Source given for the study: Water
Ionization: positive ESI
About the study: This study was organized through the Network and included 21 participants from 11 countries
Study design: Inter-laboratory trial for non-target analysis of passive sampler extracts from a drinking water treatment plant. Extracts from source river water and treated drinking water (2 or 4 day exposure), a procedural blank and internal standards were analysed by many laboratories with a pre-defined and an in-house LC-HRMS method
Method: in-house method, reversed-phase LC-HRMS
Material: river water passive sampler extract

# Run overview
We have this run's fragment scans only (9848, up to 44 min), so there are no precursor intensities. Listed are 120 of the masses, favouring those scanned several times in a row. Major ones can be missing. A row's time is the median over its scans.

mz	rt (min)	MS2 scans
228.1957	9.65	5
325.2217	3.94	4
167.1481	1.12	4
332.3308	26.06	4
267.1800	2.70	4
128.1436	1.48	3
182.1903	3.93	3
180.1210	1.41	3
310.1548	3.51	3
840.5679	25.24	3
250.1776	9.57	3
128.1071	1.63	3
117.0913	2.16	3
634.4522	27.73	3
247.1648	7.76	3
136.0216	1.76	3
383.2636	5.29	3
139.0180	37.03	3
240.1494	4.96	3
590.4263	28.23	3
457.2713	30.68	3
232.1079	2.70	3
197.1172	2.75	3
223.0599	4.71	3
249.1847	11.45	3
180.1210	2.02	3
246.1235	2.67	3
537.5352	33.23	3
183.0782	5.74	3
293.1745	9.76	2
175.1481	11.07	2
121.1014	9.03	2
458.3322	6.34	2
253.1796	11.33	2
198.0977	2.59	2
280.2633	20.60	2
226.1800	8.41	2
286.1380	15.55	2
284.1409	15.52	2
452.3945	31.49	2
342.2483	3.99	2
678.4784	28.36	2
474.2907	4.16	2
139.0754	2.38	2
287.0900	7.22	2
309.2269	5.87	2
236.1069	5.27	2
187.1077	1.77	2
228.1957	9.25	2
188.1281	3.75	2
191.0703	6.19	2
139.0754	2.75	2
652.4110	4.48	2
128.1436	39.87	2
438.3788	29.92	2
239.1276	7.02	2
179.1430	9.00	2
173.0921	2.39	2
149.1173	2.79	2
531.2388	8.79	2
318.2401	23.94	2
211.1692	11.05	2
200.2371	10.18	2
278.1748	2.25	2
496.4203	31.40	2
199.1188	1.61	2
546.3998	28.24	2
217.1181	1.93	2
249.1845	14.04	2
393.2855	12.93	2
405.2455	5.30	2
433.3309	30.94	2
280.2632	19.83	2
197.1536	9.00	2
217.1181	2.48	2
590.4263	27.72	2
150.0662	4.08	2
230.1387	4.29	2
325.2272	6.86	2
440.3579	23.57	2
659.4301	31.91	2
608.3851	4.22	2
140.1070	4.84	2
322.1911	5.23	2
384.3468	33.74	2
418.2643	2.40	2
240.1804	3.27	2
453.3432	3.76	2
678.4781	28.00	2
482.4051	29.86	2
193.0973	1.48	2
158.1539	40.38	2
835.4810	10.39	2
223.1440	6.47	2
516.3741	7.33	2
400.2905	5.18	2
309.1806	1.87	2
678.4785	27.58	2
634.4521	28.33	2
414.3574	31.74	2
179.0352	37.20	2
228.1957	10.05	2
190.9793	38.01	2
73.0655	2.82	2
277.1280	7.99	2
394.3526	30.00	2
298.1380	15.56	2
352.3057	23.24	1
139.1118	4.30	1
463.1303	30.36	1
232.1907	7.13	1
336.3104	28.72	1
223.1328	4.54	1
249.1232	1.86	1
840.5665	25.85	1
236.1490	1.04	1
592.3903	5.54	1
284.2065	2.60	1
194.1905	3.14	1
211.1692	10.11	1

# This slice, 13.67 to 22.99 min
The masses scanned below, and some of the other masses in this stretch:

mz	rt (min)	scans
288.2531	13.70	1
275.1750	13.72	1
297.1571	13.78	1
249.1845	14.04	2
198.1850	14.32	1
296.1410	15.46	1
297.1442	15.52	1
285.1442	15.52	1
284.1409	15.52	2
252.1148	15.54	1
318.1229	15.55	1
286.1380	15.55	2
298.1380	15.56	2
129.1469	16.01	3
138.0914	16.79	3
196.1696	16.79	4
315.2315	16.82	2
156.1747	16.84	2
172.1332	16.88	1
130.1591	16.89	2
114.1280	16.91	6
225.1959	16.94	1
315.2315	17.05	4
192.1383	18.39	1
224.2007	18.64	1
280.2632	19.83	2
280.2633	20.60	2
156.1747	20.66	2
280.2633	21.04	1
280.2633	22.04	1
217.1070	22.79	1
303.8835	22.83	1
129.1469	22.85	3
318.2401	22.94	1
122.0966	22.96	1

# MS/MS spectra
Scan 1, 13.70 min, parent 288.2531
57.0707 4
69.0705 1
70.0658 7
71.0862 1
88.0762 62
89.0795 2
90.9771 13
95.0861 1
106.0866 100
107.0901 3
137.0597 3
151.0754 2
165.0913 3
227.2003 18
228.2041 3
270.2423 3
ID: Peaks explained: 106.0866 C4H12NO2+, 88.0762 C4H10NO+. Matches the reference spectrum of Lauryl diethanolamide. Formula C16H33NO3, ion [M+H]+, structure CCCCCCCCCCCC(=O)N(CCO)CCO. The spectrum does not place double bonds or branches.

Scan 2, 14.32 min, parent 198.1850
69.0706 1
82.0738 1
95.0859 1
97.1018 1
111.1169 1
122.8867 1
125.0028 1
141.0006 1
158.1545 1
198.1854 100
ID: Peaks explained: 158.1545 C9H20NO+, 111.1169 C8H15+, 97.1018 C7H13+, 95.0859 C7H11+, 69.0706 C5H9+. The ion is C12H24NO+. Confidence 0.94.
Ranked candidates:
- 12-Aminododecanoic acid, NCCCCCCCCCCCC(=O)O as [M+H-H2O]+ 0.04
- N-[2-(4-methylcyclohexyl)propan-2-yl]acetamide, CC(=O)NC(C)(C)C1CCC(C)CC1 as [M+H]+ 0.04
- CCCCC(C)C=C(C)CCC(N)=O as [M+H]+ (in silico) 0.03
- none of these 0.89

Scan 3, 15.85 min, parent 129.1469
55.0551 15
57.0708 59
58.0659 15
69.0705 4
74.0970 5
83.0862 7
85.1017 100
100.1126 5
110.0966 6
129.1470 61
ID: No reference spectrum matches. Formula: undetermined.

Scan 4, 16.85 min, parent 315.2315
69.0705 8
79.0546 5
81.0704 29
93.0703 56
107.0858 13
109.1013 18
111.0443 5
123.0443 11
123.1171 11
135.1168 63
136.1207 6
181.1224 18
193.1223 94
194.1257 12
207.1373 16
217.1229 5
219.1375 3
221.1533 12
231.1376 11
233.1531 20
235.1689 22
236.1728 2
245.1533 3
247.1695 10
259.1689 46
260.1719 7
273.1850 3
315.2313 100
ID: C21H31O2+; most likely C21H30O2 as [M+H]+. No structure assigned. Confidence 0.95.
Ranked candidates for C21H30O2 [M+H]+:
- delta9-Tetrahydrocannabinol, CCCCCc1cc(O)c2c(c1)OC(C)(C)C1CCC(C)=CC21 0.21
- Cannabidiol, C=C(C)C1CCC(C)=CC1c1c(O)cc(CCCCC)cc1O 0.19
- Isotetrahydrocannabinol, C=C(C)C1CCC2(C)CC1c1c(O)cc(CCCCC)cc1O2 0.04
- C=C(C)C1CCC=C(C)C1c1c(O)cc(CCCCC)cc1O 0.04
- CC=CC1CCC(C)=CC1c1c(O)cc(CCCCC)cc1O 0.04
- none of these 0.48

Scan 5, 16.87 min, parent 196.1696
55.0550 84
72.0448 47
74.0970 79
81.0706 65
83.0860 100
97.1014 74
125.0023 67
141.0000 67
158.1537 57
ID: Fragments: 83.0860 C6H11+, 74.0970 C4H12N+, 55.0550 C4H7+. The ion is C12H22NO+. Confidence 0.97.
Ranked candidates for C12H21NO [M+H]+:
- 11-isocyanatoundec-1-ene, C=CCCCCCCCCCN=C=O 0.05
- undecanoyl cyanide, CCCCCCCCCCC(=O)C#N 0.05
- CCCCCCC=CCOCCC#N (in silico) 0.03
- none of these 0.87

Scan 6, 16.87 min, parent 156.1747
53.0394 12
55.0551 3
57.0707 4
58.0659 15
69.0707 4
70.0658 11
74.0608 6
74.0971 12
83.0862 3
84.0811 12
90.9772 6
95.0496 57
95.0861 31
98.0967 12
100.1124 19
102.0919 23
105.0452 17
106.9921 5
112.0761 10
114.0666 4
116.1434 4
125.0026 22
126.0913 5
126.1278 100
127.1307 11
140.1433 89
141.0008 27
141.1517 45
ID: The ion is C10H22N+. Confidence 0.98.

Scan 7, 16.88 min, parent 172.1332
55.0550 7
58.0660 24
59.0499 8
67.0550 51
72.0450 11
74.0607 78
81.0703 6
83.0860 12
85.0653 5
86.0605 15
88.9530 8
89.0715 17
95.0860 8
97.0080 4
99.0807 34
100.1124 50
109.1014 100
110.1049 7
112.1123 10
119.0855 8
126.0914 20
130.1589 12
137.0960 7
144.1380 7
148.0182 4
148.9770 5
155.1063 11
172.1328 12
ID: Fragment formulas: 155.1063 C9H15O2+, 119.0855 C9H11+, 109.1014 C8H13+, 99.0807 C6H11O+, 83.0860 C6H11+, 67.0550 C5H7+. The ion is C9H18NO2+. Confidence 1.00.

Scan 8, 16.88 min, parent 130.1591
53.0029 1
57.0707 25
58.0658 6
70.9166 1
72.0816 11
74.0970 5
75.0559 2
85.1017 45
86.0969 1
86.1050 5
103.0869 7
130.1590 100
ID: The ion is C8H20N+. Confidence 0.97.

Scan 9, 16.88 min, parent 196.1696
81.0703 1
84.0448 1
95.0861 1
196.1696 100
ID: Assigned ions: 95.0861 C7H11+, 84.0448 C4H6NO+, 81.0703 C6H9+. The ion is C12H22NO+. Confidence 1.00.

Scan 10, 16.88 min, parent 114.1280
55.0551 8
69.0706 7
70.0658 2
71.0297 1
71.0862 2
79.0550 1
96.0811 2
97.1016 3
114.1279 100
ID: Fragment formulas: 69.0706 C5H9+, 55.0551 C4H7+. C7H16N+; most likely C7H15N as [M+H]+. No structure assigned. Confidence 0.99.
Ranked candidates for C7H15N [M+H]+:
- Azocane, C1CCCNCCC1 0.10
- 2,6-Dimethylpiperidine, CC1CCCC(C)N1 0.04
- hept-6-en-1-amine, C=CCCCCCN 0.03
- N-ethenyl-3-methylbutan-1-amine, C=CNCCC(C)C 0.03
- none of these 0.80

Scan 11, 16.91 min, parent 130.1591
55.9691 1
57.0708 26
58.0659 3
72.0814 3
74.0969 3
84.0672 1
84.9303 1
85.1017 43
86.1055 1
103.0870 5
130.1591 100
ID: The ion is C8H20N+. Confidence 0.97.

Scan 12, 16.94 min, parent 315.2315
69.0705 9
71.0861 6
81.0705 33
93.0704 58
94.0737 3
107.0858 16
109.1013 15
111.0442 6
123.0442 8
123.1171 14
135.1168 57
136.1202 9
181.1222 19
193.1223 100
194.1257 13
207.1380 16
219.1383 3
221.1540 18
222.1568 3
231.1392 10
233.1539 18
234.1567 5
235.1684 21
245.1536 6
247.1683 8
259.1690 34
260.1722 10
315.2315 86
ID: Assigned product ions: 259.1690 C17H23O2+, 193.1223 C12H17O2+, 135.1168 C10H15+, 93.0704 C7H9+. C21H31O2+; most likely C21H30O2 as [M+H]+. No structure assigned. Confidence 0.95.
Ranked candidates for C21H30O2 [M+H]+:
- delta9-Tetrahydrocannabinol, CCCCCc1cc(O)c2c(c1)OC(C)(C)C1CCC(C)=CC21 0.21
- Cannabidiol, C=C(C)C1CCC(C)=CC1c1c(O)cc(CCCCC)cc1O 0.19
- Isotetrahydrocannabinol, C=C(C)C1CCC2(C)CC1c1c(O)cc(CCCCC)cc1O2 0.04
- C=C(C)C1CCC=C(C)C1c1c(O)cc(CCCCC)cc1O 0.04
- CC=CC1CCC(C)=CC1c1c(O)cc(CCCCC)cc1O 0.04
- none of these 0.48

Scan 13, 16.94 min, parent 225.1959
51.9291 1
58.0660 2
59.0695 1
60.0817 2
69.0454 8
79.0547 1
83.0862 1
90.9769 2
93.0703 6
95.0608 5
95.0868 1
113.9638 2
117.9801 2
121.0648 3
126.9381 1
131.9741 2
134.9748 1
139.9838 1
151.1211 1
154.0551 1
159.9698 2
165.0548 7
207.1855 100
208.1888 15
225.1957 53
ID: Fragments: 207.1855 C13H23N2+, 69.0454 C3H5N2+. C13H25N2O+; most likely C13H24N2O as [M+H]+. No structure assigned. Confidence 0.95.
Ranked candidates for C13H24N2O [M+H]+:
- 1-(1H-imidazol-2-yl)decan-1-ol, CCCCCCCCCC(O)c1ncc[nH]1 0.36
- 1-(1H-imidazol-2-yl)decan-2-ol, CCCCCCCCC(O)Cc1ncc[nH]1 0.12
- CCCCCCCCCC(O)c1cnc[nH]1 (in silico) 0.04
- none of these 0.48

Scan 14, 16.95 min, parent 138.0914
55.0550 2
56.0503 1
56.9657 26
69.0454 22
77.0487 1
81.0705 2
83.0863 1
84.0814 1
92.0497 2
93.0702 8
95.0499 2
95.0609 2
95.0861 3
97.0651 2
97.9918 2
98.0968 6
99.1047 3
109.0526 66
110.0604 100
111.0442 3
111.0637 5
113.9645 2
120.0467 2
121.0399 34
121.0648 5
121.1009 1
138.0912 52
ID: Fragments: 121.0648 C8H9O+, 110.0604 C6H8NO+, 93.0702 C7H9+. C8H12NO+; most likely C8H11NO as [M+H]+. No structure assigned. Confidence 0.95.
Ranked candidates for C8H11NO [M+H]+:
- 4-(ethylamino)phenol, CCNc1ccc(O)cc1 0.15
- none of these 0.85

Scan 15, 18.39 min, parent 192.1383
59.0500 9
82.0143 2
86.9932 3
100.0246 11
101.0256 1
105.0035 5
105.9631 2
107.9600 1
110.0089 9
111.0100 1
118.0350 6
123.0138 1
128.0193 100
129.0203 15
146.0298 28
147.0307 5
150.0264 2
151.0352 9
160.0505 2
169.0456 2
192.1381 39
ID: The ion is C12H18NO+. This scan alone may not settle the call. Some main peaks are unassigned, so the spectrum may be mixed.

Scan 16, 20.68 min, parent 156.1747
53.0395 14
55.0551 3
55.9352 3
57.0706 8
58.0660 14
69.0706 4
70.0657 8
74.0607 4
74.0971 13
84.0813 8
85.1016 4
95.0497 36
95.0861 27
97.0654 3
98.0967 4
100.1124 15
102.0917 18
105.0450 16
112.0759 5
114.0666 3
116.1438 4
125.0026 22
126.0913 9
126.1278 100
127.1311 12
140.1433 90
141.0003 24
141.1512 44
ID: Best ion formula, uncertain: C10H22N+. This scan alone may not settle the call. Confidence 0.80.

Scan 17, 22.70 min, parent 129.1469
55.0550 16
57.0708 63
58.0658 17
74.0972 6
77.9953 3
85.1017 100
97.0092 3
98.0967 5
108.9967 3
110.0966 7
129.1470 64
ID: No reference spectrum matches. Formula: undetermined.

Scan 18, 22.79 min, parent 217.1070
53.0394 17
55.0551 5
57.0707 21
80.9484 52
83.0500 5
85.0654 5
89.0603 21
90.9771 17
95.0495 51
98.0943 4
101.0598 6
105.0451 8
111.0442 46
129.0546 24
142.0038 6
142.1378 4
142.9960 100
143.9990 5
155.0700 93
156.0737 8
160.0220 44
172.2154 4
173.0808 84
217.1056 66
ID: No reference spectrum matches. Formula: undetermined. Small ions: 173.0808 C8H13O4+, 155.0700 C8H11O3+, 129.0546 C6H9O3+, 111.0442 C6H7O2+, 95.0495 C6H7O+.

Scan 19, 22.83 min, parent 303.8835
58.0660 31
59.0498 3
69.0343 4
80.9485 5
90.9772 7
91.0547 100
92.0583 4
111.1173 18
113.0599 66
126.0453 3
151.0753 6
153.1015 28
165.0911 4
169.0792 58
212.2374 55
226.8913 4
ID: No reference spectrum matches. Formula: undetermined. Small ions: 91.0547 C7H7+. Often a marker: 91.0547 (benzyl or tropylium); isomers are possible.

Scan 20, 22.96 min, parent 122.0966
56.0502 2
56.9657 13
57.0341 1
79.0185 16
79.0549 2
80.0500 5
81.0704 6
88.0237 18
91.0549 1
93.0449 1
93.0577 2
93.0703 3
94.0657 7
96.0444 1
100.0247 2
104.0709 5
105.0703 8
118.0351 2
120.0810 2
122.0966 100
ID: Best ion formula, uncertain: C8H12N+. The call may need more than this one scan.

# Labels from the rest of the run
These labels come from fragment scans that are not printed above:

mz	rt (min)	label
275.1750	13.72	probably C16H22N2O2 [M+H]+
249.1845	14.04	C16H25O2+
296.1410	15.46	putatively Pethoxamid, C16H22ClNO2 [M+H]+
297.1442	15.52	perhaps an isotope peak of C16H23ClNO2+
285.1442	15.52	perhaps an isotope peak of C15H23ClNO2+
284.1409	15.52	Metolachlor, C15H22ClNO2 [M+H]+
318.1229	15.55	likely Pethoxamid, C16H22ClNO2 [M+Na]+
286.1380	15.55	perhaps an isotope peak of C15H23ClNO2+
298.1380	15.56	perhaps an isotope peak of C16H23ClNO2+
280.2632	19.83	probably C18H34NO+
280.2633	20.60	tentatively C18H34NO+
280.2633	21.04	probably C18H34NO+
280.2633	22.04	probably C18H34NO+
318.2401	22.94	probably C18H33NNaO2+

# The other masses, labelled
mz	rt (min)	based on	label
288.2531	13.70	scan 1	putatively Lauryl diethanolamide or an isomer, C16H33NO3 [M+H]+, usually a lab contaminant
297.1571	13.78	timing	probably [M+Na]+ of the molecule that gives 275.1750 (C16H22N2O2)
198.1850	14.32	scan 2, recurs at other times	C12H24NO+ (perhaps background, or a peak's tail)
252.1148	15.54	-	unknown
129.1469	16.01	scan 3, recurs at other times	unknown (perhaps background, or a peak's tail)
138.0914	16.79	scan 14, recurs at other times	probably C8H11NO [M+H]+ (perhaps background, or a peak's tail)
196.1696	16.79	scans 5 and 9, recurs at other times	C12H22NO+ (perhaps background, or a peak's tail)
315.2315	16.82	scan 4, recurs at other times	probably C21H30O2 [M+H]+ (perhaps background, or a peak's tail)
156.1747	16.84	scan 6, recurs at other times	C10H22N+ (perhaps background, or a peak's tail)
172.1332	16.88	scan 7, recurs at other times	C9H18NO2+ (perhaps background, or a peak's tail)
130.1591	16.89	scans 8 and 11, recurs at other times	C8H20N+ (perhaps background, or a peak's tail)
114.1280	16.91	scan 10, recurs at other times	probably C7H15N [M+H]+ (perhaps background, or a peak's tail)
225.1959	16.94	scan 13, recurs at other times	probably C13H24N2O [M+H]+ (perhaps background, or a peak's tail)
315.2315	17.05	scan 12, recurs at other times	probably C21H30O2 [M+H]+ (perhaps background, or a peak's tail)
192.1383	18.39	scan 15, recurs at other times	probably C12H18NO+ (the spectrum may be mixed) (perhaps background, or a peak's tail)
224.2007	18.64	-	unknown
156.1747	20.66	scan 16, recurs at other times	tentatively C10H22N+ (perhaps background, or a peak's tail)
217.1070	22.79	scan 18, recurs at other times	unknown (perhaps background, or a peak's tail)
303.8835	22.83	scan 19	unknown
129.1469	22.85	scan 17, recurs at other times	unknown (perhaps background, or a peak's tail)
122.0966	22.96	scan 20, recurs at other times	tentatively C8H12N+ (perhaps background, or a peak's tail)

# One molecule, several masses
- At 13.72 min, 2 masses probably come from one molecule, C16H22N2O2: 275.1750 [M+H]+ and 297.1571 [M+Na]+.